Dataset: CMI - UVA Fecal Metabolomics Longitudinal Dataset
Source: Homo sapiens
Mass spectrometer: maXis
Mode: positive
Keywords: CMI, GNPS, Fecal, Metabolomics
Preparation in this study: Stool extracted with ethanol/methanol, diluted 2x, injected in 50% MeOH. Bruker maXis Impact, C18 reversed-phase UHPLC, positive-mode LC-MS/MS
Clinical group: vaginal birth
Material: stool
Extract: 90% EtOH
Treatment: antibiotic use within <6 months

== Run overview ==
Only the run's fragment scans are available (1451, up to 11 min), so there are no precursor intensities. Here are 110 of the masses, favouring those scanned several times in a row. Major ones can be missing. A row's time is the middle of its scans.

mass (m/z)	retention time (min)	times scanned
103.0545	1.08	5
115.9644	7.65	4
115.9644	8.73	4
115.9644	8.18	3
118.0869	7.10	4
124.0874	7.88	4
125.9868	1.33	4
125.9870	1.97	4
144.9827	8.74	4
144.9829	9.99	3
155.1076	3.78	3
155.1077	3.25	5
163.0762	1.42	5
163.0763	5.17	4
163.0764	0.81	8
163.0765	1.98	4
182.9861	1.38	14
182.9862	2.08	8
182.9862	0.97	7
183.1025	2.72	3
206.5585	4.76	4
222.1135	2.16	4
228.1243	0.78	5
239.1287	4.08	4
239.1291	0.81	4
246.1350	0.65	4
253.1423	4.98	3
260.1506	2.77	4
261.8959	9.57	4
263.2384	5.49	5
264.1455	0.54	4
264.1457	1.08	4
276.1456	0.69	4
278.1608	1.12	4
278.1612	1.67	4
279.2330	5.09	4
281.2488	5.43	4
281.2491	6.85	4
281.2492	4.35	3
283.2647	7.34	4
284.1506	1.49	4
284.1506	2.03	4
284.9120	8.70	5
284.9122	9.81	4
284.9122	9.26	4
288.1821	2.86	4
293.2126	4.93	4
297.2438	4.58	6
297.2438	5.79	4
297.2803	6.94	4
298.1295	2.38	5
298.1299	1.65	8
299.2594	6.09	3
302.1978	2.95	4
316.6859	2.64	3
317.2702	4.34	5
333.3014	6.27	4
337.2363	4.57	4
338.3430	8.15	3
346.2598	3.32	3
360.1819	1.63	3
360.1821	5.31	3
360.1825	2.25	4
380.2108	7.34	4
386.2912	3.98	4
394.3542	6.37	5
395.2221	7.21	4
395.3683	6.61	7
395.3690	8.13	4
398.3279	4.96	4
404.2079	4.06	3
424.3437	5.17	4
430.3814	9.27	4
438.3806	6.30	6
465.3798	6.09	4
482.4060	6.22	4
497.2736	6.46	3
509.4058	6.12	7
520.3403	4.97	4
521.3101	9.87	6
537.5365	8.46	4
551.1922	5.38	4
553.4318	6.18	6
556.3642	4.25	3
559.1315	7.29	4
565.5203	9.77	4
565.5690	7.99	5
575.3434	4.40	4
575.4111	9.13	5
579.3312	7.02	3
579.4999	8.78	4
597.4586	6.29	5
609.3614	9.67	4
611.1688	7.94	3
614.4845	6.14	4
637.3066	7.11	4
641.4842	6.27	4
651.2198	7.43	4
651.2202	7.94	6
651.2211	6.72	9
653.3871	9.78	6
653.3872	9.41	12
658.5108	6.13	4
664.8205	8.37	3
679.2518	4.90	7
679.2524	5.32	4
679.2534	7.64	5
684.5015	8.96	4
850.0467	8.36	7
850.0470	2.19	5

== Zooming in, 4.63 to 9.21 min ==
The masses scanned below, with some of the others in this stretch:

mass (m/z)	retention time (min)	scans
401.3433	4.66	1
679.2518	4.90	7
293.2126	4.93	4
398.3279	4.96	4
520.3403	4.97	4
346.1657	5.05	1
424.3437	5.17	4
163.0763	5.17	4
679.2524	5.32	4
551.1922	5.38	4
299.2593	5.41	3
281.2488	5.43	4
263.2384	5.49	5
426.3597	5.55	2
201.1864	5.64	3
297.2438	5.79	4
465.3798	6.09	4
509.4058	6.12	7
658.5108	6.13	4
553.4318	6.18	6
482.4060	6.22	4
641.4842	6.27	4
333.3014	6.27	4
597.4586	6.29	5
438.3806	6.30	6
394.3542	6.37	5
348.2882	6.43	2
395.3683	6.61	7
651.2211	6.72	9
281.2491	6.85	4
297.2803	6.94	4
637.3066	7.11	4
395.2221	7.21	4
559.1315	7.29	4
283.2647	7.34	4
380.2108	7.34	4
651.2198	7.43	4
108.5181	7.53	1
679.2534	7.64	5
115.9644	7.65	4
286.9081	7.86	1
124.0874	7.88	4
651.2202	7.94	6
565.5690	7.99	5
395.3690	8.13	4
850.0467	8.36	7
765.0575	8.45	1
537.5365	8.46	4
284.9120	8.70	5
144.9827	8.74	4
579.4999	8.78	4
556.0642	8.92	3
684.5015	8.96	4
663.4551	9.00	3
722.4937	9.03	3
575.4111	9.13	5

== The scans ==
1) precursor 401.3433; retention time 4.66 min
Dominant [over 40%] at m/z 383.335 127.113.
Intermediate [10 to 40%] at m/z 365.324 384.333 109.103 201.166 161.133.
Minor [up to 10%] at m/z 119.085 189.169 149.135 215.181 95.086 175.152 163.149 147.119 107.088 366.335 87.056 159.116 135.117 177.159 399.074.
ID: Composition C27H45O2+; not identified further. Another ion of the same compound would help confirm this. Estimated probability 0.95.
Assigned peaks: 95.086 = C7H11+; 109.103 = C8H13+; 127.113 = C8H15O+; 135.117 = C10H15+; 161.133 = C12H17+; 163.149 = C12H19+; 215.181 = C16H23+; 365.324 = C27H41+ (2 H2O lost); 383.335 = C27H43O+ (H2O lost)

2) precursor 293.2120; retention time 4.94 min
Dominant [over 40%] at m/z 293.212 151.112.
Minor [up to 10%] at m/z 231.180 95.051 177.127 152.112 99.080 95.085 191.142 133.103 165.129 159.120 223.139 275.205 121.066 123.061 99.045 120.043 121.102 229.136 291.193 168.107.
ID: Composition C18H29O3+; not identified further. Estimated probability 0.97.
Chance of each structure for C18H28O3 [M+H]+: Mueggelone, CCC=CCC1OC1C=CC1CCCCCCCC(=O)O1: 0.14; 12,13(S)-EOTrE, CCC=CCC1OC1=CC=CCCCCCCCC(=O)O: 0.13; not listed: 0.73
Assigned peaks: 99.045 = C5H7O2+; 99.080 = C6H11O+; 121.066 = C8H9O+; 121.102 = C9H13+; 133.103 = C10H13+; 151.112 = C10H15O+; 165.129 = C11H17O+; 177.127 = C12H17O+; 293.212 = C18H29O3+ (precursor)

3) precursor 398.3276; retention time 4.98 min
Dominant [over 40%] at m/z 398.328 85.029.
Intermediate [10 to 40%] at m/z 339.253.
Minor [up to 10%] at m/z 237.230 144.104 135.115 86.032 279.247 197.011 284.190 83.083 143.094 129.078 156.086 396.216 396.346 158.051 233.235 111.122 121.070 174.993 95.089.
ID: acylcarnitine; CAR 16:1; C23H43NO4; [M+H]+.
Assigned peaks: 85.029 = C4H5O2+; 339.253 = C20H35O4+ (C3H9N lost); 398.328 = C23H44NO4+ (precursor)

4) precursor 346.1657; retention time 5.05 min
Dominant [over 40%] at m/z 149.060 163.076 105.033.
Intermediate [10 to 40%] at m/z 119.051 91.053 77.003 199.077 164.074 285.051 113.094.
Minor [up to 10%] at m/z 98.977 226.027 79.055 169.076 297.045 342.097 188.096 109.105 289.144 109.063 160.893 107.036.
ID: Composition C19H24NO5+; not identified further. Estimated probability 0.94.
Assigned peaks: 79.055 = C6H7+; 149.060 = C9H9O2+; 163.076 = C10H11O2+; 289.144 = C17H21O4+ (C2H3NO lost)

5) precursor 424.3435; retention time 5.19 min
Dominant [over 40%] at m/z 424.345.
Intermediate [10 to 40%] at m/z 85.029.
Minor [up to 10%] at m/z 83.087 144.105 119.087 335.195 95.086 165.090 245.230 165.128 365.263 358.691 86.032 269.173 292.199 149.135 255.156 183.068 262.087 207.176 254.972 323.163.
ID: Composition C25H46NO4+; not identified further. Estimated probability 0.99. Class: Fatty Acyls.
Assigned peaks: 83.087 = C6H11+; 85.029 = C4H5O2+; 95.086 = C7H11+; 165.128 = C11H17O+; 424.345 = C25H46NO4+ (precursor)

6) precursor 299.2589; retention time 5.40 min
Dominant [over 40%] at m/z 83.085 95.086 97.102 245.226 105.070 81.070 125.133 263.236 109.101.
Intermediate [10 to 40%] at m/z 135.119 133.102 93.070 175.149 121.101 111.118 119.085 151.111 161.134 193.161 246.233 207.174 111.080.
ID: Level 3: related to FA 18:2, with +H2O (+18.0106 Da). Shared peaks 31, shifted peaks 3. That gives C18H35O3+. Most simply water added: a hydrated form, or a less dehydrated ion of the same compound, position undetermined. The link is tentative.
Assigned peaks: 81.070 = C6H9+; 83.085 = C6H11+; 93.070 = C7H9+; 95.086 = C7H11+; 97.102 = C7H13+; 105.070 = C8H9+; 109.101 = C8H13+; 111.118 = C8H15+; 121.101 = C9H13+; 125.133 = C9H17+; 133.102 = C10H13+; 161.134 = C12H17+

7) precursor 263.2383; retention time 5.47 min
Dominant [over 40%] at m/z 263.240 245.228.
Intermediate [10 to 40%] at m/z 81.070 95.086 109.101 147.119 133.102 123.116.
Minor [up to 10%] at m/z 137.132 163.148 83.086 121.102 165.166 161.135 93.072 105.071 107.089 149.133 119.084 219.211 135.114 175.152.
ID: Composition C18H31O+; not identified further. Estimated probability 1.00. Class: Fatty Acyls.
Assigned peaks: 81.070 = C6H9+; 83.086 = C6H11+; 95.086 = C7H11+; 105.071 = C8H9+; 109.101 = C8H13+; 121.102 = C9H13+; 133.102 = C10H13+; 137.132 = C10H17+; 149.133 = C11H17+; 219.211 = C16H27+ (C2H4O lost); 245.228 = C18H29+ (H2O lost); 263.240 = C18H31O+ (precursor)

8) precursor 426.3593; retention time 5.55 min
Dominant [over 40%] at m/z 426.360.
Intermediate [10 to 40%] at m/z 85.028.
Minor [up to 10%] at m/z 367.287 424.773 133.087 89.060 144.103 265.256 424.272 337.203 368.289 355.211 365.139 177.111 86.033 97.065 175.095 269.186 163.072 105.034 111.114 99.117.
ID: Fragments are those of a acylcarnitine. Mass fits CAR 18:1, C25H47NO4, as [M+H]+. Double-bond position and branching are not determined.
Assigned peaks: 85.028 = C4H5O2+; 144.103 = C7H14NO2+; 367.287 = C22H39O4+ (C3H9N lost); 426.360 = C25H48NO4+ (precursor)

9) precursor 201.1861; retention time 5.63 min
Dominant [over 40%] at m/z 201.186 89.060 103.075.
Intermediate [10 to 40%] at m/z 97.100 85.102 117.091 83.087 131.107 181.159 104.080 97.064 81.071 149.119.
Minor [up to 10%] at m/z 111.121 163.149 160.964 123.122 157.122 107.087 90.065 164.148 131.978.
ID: Composition C12H25O2+; not identified further. Estimated probability 0.99. Class: Fatty Acyls.
Assigned peaks: 81.071 = C6H9+; 85.102 = C6H13+; 103.075 = C5H11O2+ (C7H14 lost); 107.087 = C8H11+; 117.091 = C6H13O2+ (C6H12 lost); 131.107 = C7H15O2+ (C5H10 lost); 157.122 = C9H17O2+ (C3H8 lost); 201.186 = C12H25O2+ (precursor)

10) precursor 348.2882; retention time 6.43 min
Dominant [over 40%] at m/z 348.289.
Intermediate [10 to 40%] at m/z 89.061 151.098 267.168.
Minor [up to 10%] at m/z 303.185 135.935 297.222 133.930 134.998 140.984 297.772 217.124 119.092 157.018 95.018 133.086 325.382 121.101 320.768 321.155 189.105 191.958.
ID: Composition C20H39NNaO2+; not identified further. Another ion of the same compound would help confirm this.

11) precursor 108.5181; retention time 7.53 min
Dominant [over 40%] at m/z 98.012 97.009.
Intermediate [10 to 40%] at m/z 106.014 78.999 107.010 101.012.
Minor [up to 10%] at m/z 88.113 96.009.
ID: No confident formula. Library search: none.

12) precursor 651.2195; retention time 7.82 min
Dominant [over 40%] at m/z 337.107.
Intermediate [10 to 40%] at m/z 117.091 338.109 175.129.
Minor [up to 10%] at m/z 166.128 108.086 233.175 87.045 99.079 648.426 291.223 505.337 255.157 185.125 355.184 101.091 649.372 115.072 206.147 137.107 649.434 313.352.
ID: Composition C36H36NaO10+; not identified further. Estimated probability 0.96.
Assigned peaks: 87.045 = C4H7O2+; 117.091 = C6H13O2+; 233.175 = C12H25O4+; 255.157 = C12H24NaO4+; 337.107 = C18H18NaO5+

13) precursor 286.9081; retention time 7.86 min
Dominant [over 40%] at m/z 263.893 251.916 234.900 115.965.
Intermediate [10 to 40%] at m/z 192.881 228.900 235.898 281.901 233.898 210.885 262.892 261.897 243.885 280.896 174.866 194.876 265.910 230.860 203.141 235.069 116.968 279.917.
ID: Likely inorganic or metal-containing ion. Estimated probability 0.65.

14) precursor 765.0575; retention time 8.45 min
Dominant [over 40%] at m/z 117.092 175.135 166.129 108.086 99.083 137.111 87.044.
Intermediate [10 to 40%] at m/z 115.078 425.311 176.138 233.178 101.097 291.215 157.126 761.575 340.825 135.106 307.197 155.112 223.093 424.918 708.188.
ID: By mass alone: 117.092 C6H13O2+, 101.097 C6H13O+, 87.044 C4H7O2+. No confident formula. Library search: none.

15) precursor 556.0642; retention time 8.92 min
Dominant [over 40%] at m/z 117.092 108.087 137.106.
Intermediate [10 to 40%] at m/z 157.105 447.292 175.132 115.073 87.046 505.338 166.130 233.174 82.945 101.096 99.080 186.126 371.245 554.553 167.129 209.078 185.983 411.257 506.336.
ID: Tentative composition C22H18Cl2F6N3O3+. This scan alone may not settle the call.

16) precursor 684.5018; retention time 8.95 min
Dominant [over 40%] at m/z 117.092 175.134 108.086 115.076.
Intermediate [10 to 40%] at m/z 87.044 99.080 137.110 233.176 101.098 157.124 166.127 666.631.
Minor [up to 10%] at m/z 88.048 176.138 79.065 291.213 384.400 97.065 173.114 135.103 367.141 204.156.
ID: By mass alone: 135.103 C6H15O3+, 117.092 C6H13O2+, 115.076 C6H11O2+, 87.044 C4H7O2+. No confident formula. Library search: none.

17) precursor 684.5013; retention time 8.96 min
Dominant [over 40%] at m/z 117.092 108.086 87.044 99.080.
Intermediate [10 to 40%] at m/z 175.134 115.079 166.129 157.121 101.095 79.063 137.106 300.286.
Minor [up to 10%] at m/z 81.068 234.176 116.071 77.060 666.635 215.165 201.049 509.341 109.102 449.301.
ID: By mass alone: 117.092 C6H13O2+, 116.071 C5H10NO2+, 109.102 C8H13+, 87.044 C4H7O2+, 77.060 C3H9O2+. No confident formula. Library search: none.

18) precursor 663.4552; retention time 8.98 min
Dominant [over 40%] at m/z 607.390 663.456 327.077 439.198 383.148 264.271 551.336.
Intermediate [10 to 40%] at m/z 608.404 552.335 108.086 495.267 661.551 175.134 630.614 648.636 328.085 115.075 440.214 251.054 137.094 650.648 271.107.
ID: Likely formula C42H63O4P ([M+H]+, ion C42H64O4P+).

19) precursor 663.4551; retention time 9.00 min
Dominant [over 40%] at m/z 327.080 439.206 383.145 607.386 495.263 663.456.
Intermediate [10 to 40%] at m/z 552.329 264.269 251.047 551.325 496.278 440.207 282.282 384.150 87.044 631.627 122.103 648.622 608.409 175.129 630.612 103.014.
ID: Likely formula C42H63O4P ([M+H]+, ion C42H64O4P+).

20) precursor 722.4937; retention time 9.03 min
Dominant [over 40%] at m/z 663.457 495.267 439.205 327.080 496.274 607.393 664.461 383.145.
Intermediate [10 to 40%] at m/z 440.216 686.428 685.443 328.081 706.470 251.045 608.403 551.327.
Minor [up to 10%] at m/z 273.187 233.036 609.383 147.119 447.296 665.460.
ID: Tentative composition C44H69NO5P+. Estimated probability 0.58.
Assigned peaks: 273.187 = C18H25O2+; 327.080 = C18H16O4P+; 439.205 = C26H32O4P+; 495.267 = C30H40O4P+; 496.274 = C30H41O4P+•; 607.393 = C38H56O4P+; 663.457 = C42H64O4P+ (C2H5NO lost)

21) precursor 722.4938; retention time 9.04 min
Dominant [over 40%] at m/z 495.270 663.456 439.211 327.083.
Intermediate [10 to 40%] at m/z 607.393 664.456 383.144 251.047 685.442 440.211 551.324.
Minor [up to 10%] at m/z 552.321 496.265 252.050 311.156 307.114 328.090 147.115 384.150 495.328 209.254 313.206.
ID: Tentative composition C44H69NO5P+. Estimated probability 0.58.
Assigned peaks: 251.047 = C12H12O4P+; 307.114 = C23H15O+; 495.270 = C30H40O4P+; 496.265 = C29H39NO4P+; 607.393 = C38H56O4P+; 663.456 = C42H64O4P+ (C2H5NO lost)

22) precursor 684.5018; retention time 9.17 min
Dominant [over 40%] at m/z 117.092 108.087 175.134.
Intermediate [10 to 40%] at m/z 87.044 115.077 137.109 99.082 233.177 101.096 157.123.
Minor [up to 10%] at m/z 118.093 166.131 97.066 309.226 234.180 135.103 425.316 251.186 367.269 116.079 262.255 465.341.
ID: By mass alone: 157.123 C9H17O2+, 117.092 C6H13O2+, 115.077 C6H11O2+. No confident formula. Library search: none.

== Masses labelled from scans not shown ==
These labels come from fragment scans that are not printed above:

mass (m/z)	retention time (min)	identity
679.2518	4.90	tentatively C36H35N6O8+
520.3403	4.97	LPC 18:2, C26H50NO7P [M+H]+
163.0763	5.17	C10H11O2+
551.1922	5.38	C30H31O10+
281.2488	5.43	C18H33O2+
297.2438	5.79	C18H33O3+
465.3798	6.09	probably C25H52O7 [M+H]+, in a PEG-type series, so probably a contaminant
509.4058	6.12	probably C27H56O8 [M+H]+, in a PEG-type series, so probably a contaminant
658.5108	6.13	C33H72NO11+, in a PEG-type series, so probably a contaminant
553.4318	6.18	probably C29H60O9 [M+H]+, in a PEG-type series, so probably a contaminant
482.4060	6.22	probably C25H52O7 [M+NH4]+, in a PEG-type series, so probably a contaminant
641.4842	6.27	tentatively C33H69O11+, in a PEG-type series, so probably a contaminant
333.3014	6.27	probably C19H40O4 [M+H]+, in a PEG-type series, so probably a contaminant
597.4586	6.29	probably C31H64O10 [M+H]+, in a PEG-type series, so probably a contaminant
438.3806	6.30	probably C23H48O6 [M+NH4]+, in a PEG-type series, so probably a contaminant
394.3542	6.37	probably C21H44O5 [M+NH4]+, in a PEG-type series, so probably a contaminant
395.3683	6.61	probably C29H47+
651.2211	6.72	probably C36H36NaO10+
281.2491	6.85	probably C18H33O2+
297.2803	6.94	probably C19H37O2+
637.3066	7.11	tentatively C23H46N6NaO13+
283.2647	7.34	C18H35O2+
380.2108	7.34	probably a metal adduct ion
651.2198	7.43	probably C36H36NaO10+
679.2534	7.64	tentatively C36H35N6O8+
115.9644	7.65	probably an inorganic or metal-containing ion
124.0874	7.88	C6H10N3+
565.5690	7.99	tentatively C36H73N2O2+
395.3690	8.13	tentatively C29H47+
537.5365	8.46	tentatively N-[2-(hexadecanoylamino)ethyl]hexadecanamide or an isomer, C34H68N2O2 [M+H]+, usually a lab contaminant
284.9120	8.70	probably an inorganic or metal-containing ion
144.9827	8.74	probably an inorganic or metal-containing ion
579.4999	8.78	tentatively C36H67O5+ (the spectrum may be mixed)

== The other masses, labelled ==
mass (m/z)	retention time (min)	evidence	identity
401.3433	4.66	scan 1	probably C27H45O2+
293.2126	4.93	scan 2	C18H29O3+
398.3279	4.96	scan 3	CAR 16:1, C23H43NO4 [M+H]+
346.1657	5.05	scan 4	C19H24NO5+
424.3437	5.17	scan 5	C25H46NO4+
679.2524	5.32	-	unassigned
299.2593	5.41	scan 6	C18H35O3+
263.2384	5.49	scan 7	C18H31O+
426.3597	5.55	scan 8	CAR 18:1, C25H47NO4 [M+H]+
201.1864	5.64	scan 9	C12H25O2+
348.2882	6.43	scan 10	probably C20H39NNaO2+
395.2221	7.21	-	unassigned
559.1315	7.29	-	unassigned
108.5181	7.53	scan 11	unassigned
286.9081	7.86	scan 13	probably an inorganic or metal-containing ion
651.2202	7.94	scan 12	C36H36NaO10+
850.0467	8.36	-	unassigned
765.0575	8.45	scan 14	unassigned
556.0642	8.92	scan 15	tentatively C22H18Cl2F6N3O3+
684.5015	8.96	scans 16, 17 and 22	unassigned
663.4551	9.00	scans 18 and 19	probably C42H63O4P [M+H]+
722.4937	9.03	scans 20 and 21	tentatively C44H69NO5P+
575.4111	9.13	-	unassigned